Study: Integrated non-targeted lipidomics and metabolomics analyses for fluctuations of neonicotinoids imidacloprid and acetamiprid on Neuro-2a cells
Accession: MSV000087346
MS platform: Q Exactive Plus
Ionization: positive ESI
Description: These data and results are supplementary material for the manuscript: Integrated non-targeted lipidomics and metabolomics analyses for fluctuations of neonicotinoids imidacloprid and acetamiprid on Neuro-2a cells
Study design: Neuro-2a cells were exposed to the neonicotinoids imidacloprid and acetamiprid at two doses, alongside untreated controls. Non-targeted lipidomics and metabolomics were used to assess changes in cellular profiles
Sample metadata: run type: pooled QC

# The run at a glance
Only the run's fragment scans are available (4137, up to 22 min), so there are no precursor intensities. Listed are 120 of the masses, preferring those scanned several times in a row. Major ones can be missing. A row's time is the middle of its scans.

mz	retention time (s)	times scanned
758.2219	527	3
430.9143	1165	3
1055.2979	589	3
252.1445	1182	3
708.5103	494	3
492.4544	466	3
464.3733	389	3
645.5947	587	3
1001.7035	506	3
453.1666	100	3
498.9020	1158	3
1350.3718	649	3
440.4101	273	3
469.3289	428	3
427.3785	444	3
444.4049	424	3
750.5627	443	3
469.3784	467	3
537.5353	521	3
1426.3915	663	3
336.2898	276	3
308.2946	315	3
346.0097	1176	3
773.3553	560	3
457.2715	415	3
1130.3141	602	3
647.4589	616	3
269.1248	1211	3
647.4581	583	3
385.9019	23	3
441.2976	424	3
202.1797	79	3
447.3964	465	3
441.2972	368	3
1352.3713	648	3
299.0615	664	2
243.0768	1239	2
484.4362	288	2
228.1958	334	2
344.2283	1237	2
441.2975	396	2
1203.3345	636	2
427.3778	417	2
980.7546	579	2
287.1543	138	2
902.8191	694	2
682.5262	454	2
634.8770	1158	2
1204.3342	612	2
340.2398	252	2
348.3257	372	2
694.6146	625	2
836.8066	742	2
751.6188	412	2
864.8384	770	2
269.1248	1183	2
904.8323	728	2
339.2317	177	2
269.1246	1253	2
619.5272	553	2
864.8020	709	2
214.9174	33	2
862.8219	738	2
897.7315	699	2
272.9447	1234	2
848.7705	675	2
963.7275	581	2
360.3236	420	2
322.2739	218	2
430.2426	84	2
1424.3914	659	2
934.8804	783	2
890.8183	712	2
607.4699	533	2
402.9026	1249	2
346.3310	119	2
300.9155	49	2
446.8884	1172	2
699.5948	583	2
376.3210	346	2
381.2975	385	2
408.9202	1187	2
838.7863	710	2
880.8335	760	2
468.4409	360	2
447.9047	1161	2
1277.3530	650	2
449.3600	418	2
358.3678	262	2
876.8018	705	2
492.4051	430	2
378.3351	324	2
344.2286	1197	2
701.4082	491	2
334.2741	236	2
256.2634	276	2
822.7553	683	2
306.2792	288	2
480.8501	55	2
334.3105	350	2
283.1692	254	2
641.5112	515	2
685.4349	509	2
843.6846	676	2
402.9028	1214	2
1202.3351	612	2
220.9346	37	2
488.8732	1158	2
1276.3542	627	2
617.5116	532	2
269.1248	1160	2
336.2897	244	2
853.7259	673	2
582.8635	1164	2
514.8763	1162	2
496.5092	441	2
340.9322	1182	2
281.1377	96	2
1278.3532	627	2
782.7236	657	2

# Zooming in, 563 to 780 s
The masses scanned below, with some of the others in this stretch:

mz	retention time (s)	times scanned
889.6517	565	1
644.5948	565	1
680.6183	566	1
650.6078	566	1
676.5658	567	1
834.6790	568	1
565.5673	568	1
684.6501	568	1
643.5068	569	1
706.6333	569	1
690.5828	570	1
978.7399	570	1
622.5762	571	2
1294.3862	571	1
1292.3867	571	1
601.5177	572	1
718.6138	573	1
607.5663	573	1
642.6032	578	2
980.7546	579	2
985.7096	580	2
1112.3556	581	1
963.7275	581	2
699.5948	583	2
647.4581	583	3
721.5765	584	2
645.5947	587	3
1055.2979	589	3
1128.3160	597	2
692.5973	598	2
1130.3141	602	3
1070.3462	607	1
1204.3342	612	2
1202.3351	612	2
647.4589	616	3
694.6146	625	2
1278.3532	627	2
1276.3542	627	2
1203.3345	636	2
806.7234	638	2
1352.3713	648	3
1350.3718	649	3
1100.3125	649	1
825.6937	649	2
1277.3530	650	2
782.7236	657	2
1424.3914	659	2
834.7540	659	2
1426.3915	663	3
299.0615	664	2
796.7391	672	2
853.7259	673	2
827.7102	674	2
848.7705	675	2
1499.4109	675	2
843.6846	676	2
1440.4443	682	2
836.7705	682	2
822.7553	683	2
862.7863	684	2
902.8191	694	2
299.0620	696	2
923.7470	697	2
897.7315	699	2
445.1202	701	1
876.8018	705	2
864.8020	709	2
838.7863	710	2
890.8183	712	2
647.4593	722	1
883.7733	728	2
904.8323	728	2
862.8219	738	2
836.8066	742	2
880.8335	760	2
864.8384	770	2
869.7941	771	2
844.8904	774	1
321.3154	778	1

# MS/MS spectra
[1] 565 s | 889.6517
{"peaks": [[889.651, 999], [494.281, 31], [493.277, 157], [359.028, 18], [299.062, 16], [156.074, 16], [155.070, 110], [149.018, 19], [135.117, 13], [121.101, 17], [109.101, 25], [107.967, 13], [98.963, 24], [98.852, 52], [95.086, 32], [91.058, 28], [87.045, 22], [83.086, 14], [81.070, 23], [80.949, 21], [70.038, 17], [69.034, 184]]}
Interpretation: Small ions: 135.117 C10H15+, 121.101 C9H13+, 109.101 C8H13+, 95.086 C7H11+, 87.045 C4H7O2+, 83.086 C6H11+, 81.070 C6H9+, 69.034 C4H5O+.

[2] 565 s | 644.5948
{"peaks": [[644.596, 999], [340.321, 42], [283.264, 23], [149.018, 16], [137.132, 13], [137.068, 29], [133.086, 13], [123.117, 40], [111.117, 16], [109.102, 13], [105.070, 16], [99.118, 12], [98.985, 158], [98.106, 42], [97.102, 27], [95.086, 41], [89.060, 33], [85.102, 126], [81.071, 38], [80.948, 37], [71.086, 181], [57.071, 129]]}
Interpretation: A weak lead: Cer 40:1;O2, C40H79NO3, [M+Na]+. Another ion of the same compound would help confirm this. Estimated probability 0.65.
Fragment ions: 57.071 C4H9+ | 71.086 C5H11+ | 81.071 C6H9+ | 85.102 C6H13+ | 95.086 C7H11+ | 97.102 C7H13+ | 99.118 C7H15+ | 105.070 C8H9+ | 109.102 C8H13+ | 111.117 C8H15+ | 137.132 C10H17+ | 283.264 C18H35O2+ | 340.321 C21H42NO2+ | 644.596 C40H79NNaO3+ (precursor)

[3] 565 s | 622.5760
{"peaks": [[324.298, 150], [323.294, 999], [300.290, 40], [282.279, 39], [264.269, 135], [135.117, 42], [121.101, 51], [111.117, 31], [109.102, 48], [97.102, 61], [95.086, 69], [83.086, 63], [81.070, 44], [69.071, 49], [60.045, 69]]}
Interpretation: Tentatively 2-[(Z)-octadec-6-enoyl]oxypropyl (Z)-octadec-6-enoate, CCCCCCCCCCCC=CCCCCC(=O)OCC(C)OC(=O)CCCCC=CCCCCCCCCCCC or a related isomer (C39H72O4, [M+NH4]+). Estimated probability 0.52.
Fragment ions: 69.071 C5H9+ | 81.070 C6H9+ | 83.086 C6H11+ | 95.086 C7H11+ | 97.102 C7H13+ | 109.102 C8H13+ | 121.101 C9H13+ | 135.117 C10H15+ | 264.269 C18H34N+ | 300.290 C18H38NO2+ | 323.294 C21H39O2+

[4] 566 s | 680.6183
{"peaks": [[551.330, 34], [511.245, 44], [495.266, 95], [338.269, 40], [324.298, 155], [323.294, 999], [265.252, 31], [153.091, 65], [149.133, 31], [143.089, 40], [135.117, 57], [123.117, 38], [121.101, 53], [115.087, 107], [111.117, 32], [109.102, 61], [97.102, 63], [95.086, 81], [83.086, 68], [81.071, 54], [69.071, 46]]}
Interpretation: Ion formula probably C42H82NO5+. Estimated probability 0.56.
Fragment ions: 69.071 C5H9+ | 81.071 C6H9+ | 83.086 C6H11+ | 95.086 C7H11+ | 97.102 C7H13+ | 109.102 C8H13+ | 121.101 C9H13+ | 135.117 C10H15+ | 153.091 C9H13O2+ | 323.294 C21H39O2+ | 338.269 C20H36NO3+
Chance of each structure for C42H78O5 [M+NH4]+: CCCCCCCCC=CCCCCCCCC(=O)OCC(C)OCC(C)OC(=O)CCCCCCCC=CCCCCCCCC 0.25 | 1-(2-octadec-9-enoyloxypropoxy)propan-2-yl octadec-9-enoate, CCCCCCCCC=CCCCCCCCC(=O)OC(C)COCC(C)OC(=O)CCCCCCCC=CCCCCCCCC 0.05 | none of these 0.70

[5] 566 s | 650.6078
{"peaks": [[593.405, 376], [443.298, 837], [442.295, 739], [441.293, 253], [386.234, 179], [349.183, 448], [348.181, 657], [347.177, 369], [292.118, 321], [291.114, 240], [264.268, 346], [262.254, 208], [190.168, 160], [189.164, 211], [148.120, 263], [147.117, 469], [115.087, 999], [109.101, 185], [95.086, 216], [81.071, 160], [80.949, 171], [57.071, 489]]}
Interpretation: Small ions: 147.117 C11H15+, 115.087 C5H11N2O+, 109.101 C8H13+, 95.086 C7H11+, 81.071 C6H9+, 57.071 C4H9+.

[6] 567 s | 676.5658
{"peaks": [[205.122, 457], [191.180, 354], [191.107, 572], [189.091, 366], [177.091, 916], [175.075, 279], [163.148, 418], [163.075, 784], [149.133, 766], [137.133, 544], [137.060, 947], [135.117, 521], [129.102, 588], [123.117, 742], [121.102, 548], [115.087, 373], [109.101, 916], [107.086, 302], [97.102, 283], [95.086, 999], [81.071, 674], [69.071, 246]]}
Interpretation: Small ions: 163.148 C12H19+, 149.133 C11H17+, 137.133 C10H17+, 135.117 C10H15+, 129.102 C6H13N2O+, 121.102 C9H13+, 115.087 C5H11N2O+, 109.101 C8H13+, 107.086 C8H11+, 97.102 C7H13+, 95.086 C7H11+, 81.071 C6H9+, 69.071 C5H9+. Candidate ion formulas, none certain: C37H78N3O5S+ 0.42.

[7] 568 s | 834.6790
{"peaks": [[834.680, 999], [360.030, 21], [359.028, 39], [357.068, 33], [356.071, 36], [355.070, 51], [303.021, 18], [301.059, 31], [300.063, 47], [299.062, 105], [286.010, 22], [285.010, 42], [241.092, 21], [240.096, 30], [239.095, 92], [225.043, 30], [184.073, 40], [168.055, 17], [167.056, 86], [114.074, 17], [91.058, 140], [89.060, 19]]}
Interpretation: Composition C48H93NNaO8+; not identified further. Another ion of the same compound would help confirm this.

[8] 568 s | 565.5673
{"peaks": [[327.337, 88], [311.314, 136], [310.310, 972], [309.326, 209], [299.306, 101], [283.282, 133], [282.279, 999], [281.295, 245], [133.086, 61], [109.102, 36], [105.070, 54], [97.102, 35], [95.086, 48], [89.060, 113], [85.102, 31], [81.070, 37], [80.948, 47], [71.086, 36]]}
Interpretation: Likely N-[2-(hexadecanoylamino)ethyl]octadecanamide, CCCCCCCCCCCCCCCCCC(=O)NCCNC(=O)CCCCCCCCCCCCCCC or a close isomer (C36H72N2O2, [M+H]+). Estimated probability 0.72.
Fragment ions: 95.086 C7H11+ | 105.070 C8H9+ | 281.295 C18H37N2+ | 282.279 C18H36NO+ | 299.306 C18H39N2O+ | 309.326 C20H41N2+ | 310.310 C20H40NO+ | 327.337 C20H43N2O+

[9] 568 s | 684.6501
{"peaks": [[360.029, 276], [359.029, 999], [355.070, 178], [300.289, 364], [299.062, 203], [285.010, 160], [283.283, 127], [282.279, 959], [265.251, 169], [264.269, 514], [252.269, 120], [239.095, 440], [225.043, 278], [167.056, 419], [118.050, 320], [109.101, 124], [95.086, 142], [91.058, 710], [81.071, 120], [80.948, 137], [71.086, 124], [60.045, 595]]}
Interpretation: Composition C42H86NO5+; not identified further.

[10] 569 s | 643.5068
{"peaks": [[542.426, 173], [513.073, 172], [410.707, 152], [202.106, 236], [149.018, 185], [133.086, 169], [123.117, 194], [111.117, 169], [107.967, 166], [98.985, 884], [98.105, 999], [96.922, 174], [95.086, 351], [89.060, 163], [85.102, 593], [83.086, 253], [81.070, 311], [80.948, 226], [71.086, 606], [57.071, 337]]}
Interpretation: Comes out with scan 3, and together they fit one molecule, C39H72O4, as [M+NH4]+ there and [M+K]+ here. The ion is then C39H72KO4+.
Fragment ions: 57.071 C4H9+ | 71.086 C5H11+ | 81.070 C6H9+ | 83.086 C6H11+ | 85.102 C6H13+ | 95.086 C7H11+ | 98.985 C2H4KO2+ | 111.117 C8H15+ | 542.426 C37H59K+•

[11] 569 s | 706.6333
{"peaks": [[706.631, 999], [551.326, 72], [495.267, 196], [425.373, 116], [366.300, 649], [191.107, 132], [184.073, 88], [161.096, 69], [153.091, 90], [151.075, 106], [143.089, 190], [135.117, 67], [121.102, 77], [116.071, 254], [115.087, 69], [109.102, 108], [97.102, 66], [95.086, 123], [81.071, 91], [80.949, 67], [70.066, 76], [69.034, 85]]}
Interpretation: Likely the lipid Cer 42:0;O4 (C42H85NO5, [M+Na]+). Another ion of the same compound would help confirm this. Estimated probability 0.79.
Fragment ions: 69.034 C4H5O+ | 70.066 C4H8N+ | 81.071 C6H9+ | 95.086 C7H11+ | 97.102 C7H13+ | 109.102 C8H13+ | 116.071 C5H10NO2+ | 121.102 C9H13+ | 135.117 C10H15+ | 151.075 C9H11O2+ | 153.091 C9H13O2+ | 161.096 C11H13O+ | 191.107 C12H15O2+ | 706.631 C42H85NNaO5+ (precursor)

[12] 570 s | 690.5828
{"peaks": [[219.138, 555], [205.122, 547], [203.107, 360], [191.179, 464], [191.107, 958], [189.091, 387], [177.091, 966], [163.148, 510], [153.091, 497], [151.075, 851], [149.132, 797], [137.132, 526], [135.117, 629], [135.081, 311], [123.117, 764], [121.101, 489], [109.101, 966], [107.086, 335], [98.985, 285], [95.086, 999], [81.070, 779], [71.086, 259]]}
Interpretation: Small ions: 163.148 C12H19+, 149.132 C11H17+, 137.132 C10H17+, 135.117 C10H15+, 135.081 C9H11O+, 121.101 C9H13+, 109.101 C8H13+, 107.086 C8H11+, 95.086 C7H11+, 81.070 C6H9+, 71.086 C5H11+. Candidate ion formulas, none certain: C46H76NO3+ 0.44.

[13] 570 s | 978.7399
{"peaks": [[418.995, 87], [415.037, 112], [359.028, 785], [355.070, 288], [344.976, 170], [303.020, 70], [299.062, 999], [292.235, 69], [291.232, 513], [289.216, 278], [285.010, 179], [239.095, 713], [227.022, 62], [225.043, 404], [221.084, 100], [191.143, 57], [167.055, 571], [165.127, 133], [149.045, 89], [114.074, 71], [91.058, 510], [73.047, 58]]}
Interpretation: Reads as siloxane background ion. Estimated probability 0.95.

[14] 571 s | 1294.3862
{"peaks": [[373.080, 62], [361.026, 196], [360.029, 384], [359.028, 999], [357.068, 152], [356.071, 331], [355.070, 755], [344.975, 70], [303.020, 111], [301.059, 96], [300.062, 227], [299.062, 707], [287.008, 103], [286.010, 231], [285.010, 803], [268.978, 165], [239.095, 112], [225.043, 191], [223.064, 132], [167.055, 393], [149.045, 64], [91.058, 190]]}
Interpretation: Reads as siloxane background ion. Estimated probability 0.95.

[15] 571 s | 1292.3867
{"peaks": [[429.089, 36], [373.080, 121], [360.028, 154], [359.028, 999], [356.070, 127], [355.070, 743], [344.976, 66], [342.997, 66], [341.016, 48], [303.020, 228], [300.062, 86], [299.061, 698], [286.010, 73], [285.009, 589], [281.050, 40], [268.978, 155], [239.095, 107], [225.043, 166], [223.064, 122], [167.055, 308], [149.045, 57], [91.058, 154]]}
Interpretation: Reads as siloxane background ion. Estimated probability 0.95.

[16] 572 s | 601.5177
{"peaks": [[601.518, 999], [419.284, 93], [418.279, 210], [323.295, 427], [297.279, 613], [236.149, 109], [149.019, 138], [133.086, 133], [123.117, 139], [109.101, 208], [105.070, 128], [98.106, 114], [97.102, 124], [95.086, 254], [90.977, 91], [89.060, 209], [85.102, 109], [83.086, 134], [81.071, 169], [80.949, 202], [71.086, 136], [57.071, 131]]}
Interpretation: Ion formula probably C37H70NaO4+. Estimated probability 0.55.
Fragment ions: 57.071 C4H9+ | 71.086 C5H11+ | 81.071 C6H9+ | 83.086 C6H11+ | 85.102 C6H13+ | 95.086 C7H11+ | 97.102 C7H13+ | 105.070 C8H9+ | 109.101 C8H13+ | 297.279 C19H37O2+ | 323.295 C21H39O2+ | 601.518 C37H70NaO4+ (precursor)
Chance of each structure for C37H70O4 [M+Na]+: [(2S)-2-hexadecanoyloxypropyl] (E)-octadec-9-enoate, CCCCCCCCC=CCCCCCCCC(=O)OCC(C)OC(=O)CCCCCCCCCCCCCCC 0.10 | 3-hexadecanoyloxypropyl (Z)-octadec-9-enoate, CCCCCCCCC=CCCCCCCCC(=O)OCCCOC(=O)CCCCCCCCCCCCCCC 0.06 | 1-hexadecanoyloxypropan-2-yl (Z)-octadec-9-enoate, CCCCCCCCC=CCCCCCCCC(=O)OC(C)COC(=O)CCCCCCCCCCCCCCC 0.05 | none of these 0.79

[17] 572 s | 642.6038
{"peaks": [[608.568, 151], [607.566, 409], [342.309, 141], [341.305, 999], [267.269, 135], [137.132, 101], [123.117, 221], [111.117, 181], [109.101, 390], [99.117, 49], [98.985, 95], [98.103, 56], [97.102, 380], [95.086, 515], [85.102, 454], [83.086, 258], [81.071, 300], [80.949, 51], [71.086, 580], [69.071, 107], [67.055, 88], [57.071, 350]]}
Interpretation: [M+NH4]+ of DG 18:0_18:0, C39H76O5 (rule-based lipid annotation). Branching and the place of the chain on the backbone are not determined.
Fragment ions: 57.071 C4H9+ | 67.055 C5H7+ | 69.071 C5H9+ | 71.086 C5H11+ | 81.071 C6H9+ | 83.086 C6H11+ | 85.102 C6H13+ | 95.086 C7H11+ | 97.102 C7H13+ | 99.117 C7H15+ | 109.101 C8H13+ | 111.117 C8H15+ | 137.132 C10H17+ | 267.269 C18H35O+ | 341.305 C21H41O3+ | 607.566 C39H75O4+ loss of H2O + NH3

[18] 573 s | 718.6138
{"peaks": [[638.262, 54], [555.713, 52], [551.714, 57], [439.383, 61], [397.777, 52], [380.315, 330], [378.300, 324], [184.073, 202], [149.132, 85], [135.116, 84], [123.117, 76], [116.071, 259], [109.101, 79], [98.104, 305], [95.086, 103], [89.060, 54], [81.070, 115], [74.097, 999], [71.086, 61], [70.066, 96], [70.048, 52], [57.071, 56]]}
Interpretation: Small ions: 149.132 C11H17+, 116.071 C5H10NO2+, 109.101 C8H13+, 95.086 C7H11+, 89.060 C4H9O2+, 81.070 C6H9+, 74.097 C4H12N+, 71.086 C5H11+, 70.066 C4H8N+, 57.071 C4H9+.

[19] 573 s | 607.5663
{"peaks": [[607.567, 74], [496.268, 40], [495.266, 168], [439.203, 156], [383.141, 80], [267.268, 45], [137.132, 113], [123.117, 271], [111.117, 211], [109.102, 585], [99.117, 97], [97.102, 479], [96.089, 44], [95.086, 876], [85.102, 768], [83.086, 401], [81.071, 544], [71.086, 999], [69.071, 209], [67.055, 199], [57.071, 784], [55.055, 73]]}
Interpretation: Appears at about the same time as scan 17, and the two masses fit one molecule, C39H76O5, as [M+NH4]+ there and [M+H-H2O]+ here. So this ion is probably C39H75O4+.
Fragment ions: 55.055 C4H7+ | 57.071 C4H9+ | 67.055 C5H7+ | 69.071 C5H9+ | 71.086 C5H11+ | 81.071 C6H9+ | 83.086 C6H11+ | 85.102 C6H13+ | 95.086 C7H11+ | 97.102 C7H13+ | 99.117 C7H15+ | 109.102 C8H13+ | 111.117 C8H15+ | 137.132 C10H17+ | 267.268 C18H35O+ | 607.567 C39H75O4+ (precursor)

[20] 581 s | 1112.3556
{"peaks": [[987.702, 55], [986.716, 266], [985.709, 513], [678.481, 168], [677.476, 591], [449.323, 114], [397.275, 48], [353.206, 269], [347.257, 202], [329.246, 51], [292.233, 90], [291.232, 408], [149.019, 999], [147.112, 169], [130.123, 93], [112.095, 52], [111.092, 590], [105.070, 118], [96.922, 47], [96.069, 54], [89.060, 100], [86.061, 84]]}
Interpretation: Small ions: 111.092 C6H11N2+, 105.070 C8H9+, 89.060 C4H9O2+, 86.061 C4H8NO+.

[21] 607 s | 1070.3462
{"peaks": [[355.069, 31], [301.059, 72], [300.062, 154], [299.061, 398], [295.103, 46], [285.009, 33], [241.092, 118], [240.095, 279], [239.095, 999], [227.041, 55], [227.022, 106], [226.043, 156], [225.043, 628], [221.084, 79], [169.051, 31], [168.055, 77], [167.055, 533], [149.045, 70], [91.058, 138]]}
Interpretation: Reads as siloxane background ion. Estimated probability 0.95.

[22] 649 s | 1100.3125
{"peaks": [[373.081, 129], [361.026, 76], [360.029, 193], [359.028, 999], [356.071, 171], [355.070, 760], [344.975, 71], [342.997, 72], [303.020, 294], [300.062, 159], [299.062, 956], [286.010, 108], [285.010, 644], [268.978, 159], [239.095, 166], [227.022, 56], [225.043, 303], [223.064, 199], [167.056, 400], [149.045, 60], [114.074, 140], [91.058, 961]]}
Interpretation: Reads as siloxane background ion. Estimated probability 0.95.

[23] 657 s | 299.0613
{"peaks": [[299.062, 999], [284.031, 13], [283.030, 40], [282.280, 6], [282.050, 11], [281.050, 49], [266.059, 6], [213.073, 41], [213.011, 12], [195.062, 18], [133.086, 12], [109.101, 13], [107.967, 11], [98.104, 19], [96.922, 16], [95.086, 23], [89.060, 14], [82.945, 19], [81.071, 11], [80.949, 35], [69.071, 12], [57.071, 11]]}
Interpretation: Small ions: 95.086 C7H11+, 89.060 C4H9O2+, 81.071 C6H9+, 69.071 C5H9+, 57.071 C4H9+.

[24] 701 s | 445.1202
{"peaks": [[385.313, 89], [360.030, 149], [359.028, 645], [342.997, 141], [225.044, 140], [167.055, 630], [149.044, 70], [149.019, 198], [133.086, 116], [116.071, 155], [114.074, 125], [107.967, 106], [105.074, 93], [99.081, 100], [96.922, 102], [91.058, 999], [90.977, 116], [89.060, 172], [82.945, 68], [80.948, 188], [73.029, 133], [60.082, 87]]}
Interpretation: Small ions: 116.071 C5H10NO2+, 99.081 C6H11O+, 89.060 C4H9O2+, 73.029 C3H5O2+, 60.082 C3H10N+.

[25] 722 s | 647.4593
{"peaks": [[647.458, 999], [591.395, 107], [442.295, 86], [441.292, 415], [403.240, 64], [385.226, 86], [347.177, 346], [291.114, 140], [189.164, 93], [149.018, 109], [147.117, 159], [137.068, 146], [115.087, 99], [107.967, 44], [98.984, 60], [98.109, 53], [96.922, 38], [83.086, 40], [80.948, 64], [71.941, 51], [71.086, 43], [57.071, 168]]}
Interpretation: Tentatively Irgafos 168, CC(C)(C)c1ccc(OP(Oc2ccc(C(C)(C)C)cc2C(C)(C)C)Oc2ccc(C(C)(C)C)cc2C(C)(C)C)c(C(C)(C)C)c1 or a related isomer (C42H63O3P, [M+H]+). Estimated probability 0.59.
Fragment ions: 57.071 C4H9+ | 71.086 C5H11+ | 83.086 C6H11+ | 147.117 C11H15+ | 189.164 C14H21+ | 347.177 C20H28O3P+ | 403.240 C24H36O3P+ | 647.458 C42H64O3P+ (precursor)
Chance of each structure for C42H63O3P [M+H]+: Irgafos 168, CC(C)(C)c1ccc(OP(Oc2ccc(C(C)(C)C)cc2C(C)(C)C)Oc2ccc(C(C)(C)C)cc2C(C)(C)C)c(C(C)(C)C)c1 0.47 | tris(2,6-ditert-butylphenyl) phosphite, CC(C)(C)c1cccc(C(C)(C)C)c1OP(Oc1c(C(C)(C)C)cccc1C(C)(C)C)Oc1c(C(C)(C)C)cccc1C(C)(C)C 0.04 | none of these 0.49

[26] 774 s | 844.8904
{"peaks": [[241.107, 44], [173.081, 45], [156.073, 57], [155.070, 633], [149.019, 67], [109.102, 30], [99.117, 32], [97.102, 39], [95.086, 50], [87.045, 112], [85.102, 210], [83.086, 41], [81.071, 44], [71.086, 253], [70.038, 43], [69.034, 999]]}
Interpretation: Small ions: 87.045 C4H7O2+, 85.102 C6H13+, 71.086 C5H11+, 69.034 C4H5O+.

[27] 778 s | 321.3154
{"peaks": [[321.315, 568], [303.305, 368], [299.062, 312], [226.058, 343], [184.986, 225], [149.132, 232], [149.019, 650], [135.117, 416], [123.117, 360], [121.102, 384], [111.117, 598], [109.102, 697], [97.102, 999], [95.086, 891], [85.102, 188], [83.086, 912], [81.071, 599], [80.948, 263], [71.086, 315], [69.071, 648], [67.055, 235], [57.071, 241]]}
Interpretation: Composition C22H41O+; not identified further. A better scan would help confirm this. Estimated probability 0.96.
Fragment ions: 57.071 C4H9+ | 67.055 C5H7+ | 69.071 C5H9+ | 71.086 C5H11+ | 81.071 C6H9+ | 83.086 C6H11+ | 85.102 C6H13+ | 95.086 C7H11+ | 97.102 C7H13+ | 109.102 C8H13+ | 111.117 C8H15+ | 121.102 C9H13+ | 135.117 C10H15+ loss of C12H26O | 149.132 C11H17+ loss of C11H24O | 303.305 C22H39+ loss of H2O | 321.315 C22H41O+ (precursor)

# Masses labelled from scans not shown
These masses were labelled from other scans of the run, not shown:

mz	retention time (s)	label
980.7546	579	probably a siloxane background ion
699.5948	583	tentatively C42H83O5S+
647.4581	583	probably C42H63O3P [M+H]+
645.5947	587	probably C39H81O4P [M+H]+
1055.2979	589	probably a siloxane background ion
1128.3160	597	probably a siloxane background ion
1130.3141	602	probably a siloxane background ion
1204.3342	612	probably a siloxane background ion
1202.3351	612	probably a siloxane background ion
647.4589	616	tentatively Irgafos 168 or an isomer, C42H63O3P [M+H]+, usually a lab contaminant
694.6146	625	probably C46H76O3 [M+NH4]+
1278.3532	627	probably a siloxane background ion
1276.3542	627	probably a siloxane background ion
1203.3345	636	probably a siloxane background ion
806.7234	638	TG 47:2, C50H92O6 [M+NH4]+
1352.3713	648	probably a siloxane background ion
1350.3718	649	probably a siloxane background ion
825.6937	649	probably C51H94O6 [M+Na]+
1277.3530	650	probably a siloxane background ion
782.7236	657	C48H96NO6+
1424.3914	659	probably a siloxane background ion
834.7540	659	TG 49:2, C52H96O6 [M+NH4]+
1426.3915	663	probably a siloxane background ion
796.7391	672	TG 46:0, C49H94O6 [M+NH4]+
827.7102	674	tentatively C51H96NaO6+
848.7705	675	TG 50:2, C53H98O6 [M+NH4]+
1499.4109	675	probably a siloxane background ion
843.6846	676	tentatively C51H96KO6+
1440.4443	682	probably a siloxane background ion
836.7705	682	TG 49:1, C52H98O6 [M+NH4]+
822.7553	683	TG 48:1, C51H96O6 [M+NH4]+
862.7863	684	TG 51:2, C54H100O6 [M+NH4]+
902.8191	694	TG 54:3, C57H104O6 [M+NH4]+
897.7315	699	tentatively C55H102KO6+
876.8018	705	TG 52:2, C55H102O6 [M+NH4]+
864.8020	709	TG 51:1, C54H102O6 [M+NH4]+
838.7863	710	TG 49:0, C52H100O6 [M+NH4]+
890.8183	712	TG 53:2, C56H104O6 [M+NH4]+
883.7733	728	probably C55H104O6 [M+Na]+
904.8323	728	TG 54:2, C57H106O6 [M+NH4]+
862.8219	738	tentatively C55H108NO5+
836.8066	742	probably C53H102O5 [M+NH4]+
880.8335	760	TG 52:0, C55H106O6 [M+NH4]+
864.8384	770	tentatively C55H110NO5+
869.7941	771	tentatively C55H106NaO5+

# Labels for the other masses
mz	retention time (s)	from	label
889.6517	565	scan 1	unlabelled
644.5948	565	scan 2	tentatively Cer 40:1;O2, C40H79NO3 [M+Na]+
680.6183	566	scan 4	tentatively C42H82NO5+
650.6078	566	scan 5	unlabelled
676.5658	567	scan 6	unlabelled
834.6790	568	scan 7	probably C48H93NNaO8+
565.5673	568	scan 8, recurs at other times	likely N-[2-(hexadecanoylamino)ethyl]octadecanamide or an isomer, C36H72N2O2 [M+H]+, usually a lab contaminant (perhaps background, or a peak's tail)
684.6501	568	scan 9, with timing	probably [M+H]+ of the molecule that gives 706.6333 (likely Cer 42:0;O4)
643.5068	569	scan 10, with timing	probably [M+K]+ of the molecule that gives 622.5762 (C39H72O4)
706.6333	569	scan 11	likely Cer 42:0;O4, C42H85NO5 [M+Na]+
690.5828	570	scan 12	unlabelled
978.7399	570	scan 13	probably a siloxane background ion
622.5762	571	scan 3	tentatively 2-[(Z)-octadec-6-enoyl]oxypropyl (Z)-octadec-6-enoate or an isomer, C39H72O4 [M+NH4]+
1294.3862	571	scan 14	probably a siloxane background ion
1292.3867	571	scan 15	probably a siloxane background ion
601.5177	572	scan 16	tentatively C37H70NaO4+
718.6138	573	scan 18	unlabelled
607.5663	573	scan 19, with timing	probably [M+H-H2O]+ of the molecule that gives 642.6032 (DG 18:0_18:0)
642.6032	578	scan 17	DG 18:0_18:0, C39H76O5 [M+NH4]+
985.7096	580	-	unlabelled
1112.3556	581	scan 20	unlabelled
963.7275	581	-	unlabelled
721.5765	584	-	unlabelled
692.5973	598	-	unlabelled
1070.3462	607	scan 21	probably a siloxane background ion
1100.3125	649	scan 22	probably a siloxane background ion
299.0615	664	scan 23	unlabelled
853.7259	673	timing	probably [M+Na]+ of the molecule that gives 848.7705 (TG 50:2)
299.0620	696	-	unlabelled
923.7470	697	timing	probably [M+K]+ of the molecule that gives 902.8191 (TG 54:3)
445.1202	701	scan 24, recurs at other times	unlabelled (perhaps background, or a peak's tail)
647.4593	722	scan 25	tentatively Irgafos 168 or an isomer, C42H63O3P [M+H]+, usually a lab contaminant
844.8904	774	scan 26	unlabelled
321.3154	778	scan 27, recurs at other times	probably C22H41O+ (perhaps background, or a peak's tail)

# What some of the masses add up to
- At 569 s, 2 masses probably come from one molecule, likely Cer 42:0;O4 (C42H85NO5): 706.6333 [M+Na]+ and 684.6501 [M+H]+.
- At 571 s, 2 masses probably come from one molecule, tentatively 2-[(Z)-octadec-6-enoyl]oxypropyl (Z)-octadec-6-enoate or an isomer (C39H72O4): 622.5762 [M+NH4]+ and 643.5068 [M+K]+.
- At 578 s, 2 masses probably come from one molecule, DG 18:0_18:0 (C39H76O5): 642.6032 [M+NH4]+ and 607.5663 [M+H-H2O]+.
- At 675 s, 2 masses probably come from one molecule, TG 50:2 (C53H98O6): 848.7705 [M+NH4]+ and 853.7259 [M+Na]+.
- At 694 s, 2 masses probably come from one molecule, TG 54:3 (C57H104O6): 902.8191 [M+NH4]+ and 923.7470 [M+K]+.